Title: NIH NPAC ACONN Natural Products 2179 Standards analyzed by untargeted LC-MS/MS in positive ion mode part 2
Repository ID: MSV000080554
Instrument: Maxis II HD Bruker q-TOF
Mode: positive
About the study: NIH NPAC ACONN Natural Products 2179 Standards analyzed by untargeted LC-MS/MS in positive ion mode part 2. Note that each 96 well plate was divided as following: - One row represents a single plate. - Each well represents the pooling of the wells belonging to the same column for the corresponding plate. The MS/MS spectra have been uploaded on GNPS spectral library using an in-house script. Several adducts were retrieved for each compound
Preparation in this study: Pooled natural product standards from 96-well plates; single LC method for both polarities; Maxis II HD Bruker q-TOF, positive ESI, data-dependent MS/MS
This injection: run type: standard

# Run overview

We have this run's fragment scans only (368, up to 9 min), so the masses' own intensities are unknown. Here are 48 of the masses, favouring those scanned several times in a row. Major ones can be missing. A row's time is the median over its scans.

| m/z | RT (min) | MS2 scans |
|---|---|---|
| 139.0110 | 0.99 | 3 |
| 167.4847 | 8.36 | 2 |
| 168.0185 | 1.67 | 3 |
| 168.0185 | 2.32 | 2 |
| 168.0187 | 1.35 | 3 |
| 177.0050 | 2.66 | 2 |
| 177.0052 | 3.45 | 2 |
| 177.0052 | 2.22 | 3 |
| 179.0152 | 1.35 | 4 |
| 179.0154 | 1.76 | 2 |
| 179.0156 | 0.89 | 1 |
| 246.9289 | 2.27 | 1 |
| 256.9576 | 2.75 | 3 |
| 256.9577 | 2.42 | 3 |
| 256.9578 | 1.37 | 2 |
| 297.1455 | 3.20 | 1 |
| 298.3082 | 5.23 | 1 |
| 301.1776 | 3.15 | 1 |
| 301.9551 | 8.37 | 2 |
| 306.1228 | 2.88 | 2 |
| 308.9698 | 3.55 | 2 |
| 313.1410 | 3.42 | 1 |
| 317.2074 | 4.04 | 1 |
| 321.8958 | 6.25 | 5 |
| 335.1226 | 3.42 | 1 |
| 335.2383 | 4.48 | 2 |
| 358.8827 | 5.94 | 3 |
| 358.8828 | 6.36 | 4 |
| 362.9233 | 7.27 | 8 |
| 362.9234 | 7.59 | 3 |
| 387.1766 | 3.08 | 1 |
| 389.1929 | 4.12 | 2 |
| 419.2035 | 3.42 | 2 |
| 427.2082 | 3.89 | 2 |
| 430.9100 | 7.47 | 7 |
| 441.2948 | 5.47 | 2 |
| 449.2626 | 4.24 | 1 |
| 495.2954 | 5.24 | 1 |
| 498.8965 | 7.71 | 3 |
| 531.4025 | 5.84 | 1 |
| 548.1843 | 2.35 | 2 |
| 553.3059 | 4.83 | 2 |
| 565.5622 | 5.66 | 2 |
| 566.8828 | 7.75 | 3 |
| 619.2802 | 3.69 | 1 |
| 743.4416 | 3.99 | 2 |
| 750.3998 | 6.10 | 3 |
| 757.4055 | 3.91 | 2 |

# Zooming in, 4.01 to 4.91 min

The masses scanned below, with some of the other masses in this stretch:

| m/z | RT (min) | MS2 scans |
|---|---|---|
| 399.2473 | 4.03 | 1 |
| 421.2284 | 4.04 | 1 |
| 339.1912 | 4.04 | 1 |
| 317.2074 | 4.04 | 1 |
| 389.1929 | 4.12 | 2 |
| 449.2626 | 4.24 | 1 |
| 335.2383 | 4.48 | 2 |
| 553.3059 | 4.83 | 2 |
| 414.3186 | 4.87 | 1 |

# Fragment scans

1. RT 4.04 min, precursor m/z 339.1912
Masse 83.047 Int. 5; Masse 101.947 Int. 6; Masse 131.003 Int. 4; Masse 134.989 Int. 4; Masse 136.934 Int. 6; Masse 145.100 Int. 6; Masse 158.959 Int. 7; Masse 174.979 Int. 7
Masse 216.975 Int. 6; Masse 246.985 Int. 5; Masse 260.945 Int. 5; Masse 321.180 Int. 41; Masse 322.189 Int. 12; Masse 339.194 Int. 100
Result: The ion is C20H28NaO3+. Another ion of the same compound would help confirm this. Estimated probability 0.92.

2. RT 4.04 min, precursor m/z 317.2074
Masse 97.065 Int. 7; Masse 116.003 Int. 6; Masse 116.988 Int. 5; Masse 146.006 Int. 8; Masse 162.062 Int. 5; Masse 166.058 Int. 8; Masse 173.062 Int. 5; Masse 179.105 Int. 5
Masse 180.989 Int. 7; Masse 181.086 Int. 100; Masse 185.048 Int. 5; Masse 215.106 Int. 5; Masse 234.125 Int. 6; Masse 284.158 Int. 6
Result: The ion is C18H30NaO3+. Another ion of the same compound would help confirm this. Estimated probability 0.91.

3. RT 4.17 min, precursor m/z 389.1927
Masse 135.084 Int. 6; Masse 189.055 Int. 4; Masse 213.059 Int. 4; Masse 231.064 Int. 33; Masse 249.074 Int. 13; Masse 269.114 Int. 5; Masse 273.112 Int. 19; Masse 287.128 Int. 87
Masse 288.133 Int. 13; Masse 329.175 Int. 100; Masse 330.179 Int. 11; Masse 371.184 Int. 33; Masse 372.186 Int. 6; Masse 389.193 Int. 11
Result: Ion C22H29O6+, likely [M+H]+ of C22H28O6; structure open. Estimated probability 0.96. Class: Benzopyrans.
Candidates for C22H28O6 [M+H]+, with the chance of each:
- CCCC(CC(=O)O)c1c2c(c(O)c3c1OC(C)C(C)C3=O)C=CC(C)(C)O2 (25%)
- CCCC(CC(=O)O)c1c(O)c2c(c3c1OC(C)(C)C=C3)OC(C)C(C)C2=O (8%)
- not listed (67%)

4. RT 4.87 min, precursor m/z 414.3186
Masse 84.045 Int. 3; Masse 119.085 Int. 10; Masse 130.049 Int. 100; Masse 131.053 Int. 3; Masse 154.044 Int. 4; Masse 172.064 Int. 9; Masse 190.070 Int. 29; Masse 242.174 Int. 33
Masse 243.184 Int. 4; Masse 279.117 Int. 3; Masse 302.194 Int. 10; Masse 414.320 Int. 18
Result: Ion C23H44NO5+, likely [M+H]+ of C23H43NO5; structure open. Estimated probability 0.91.

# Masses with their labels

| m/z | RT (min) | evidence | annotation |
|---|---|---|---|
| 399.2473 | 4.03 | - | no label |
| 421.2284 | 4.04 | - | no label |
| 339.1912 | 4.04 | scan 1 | probably C20H28NaO3+ |
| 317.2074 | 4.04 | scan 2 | probably C18H30NaO3+ |
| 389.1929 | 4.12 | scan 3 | probably C22H28O6 [M+H]+ |
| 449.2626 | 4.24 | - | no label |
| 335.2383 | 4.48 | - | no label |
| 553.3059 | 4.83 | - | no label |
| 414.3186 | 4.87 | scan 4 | probably C23H43NO5 [M+H]+ |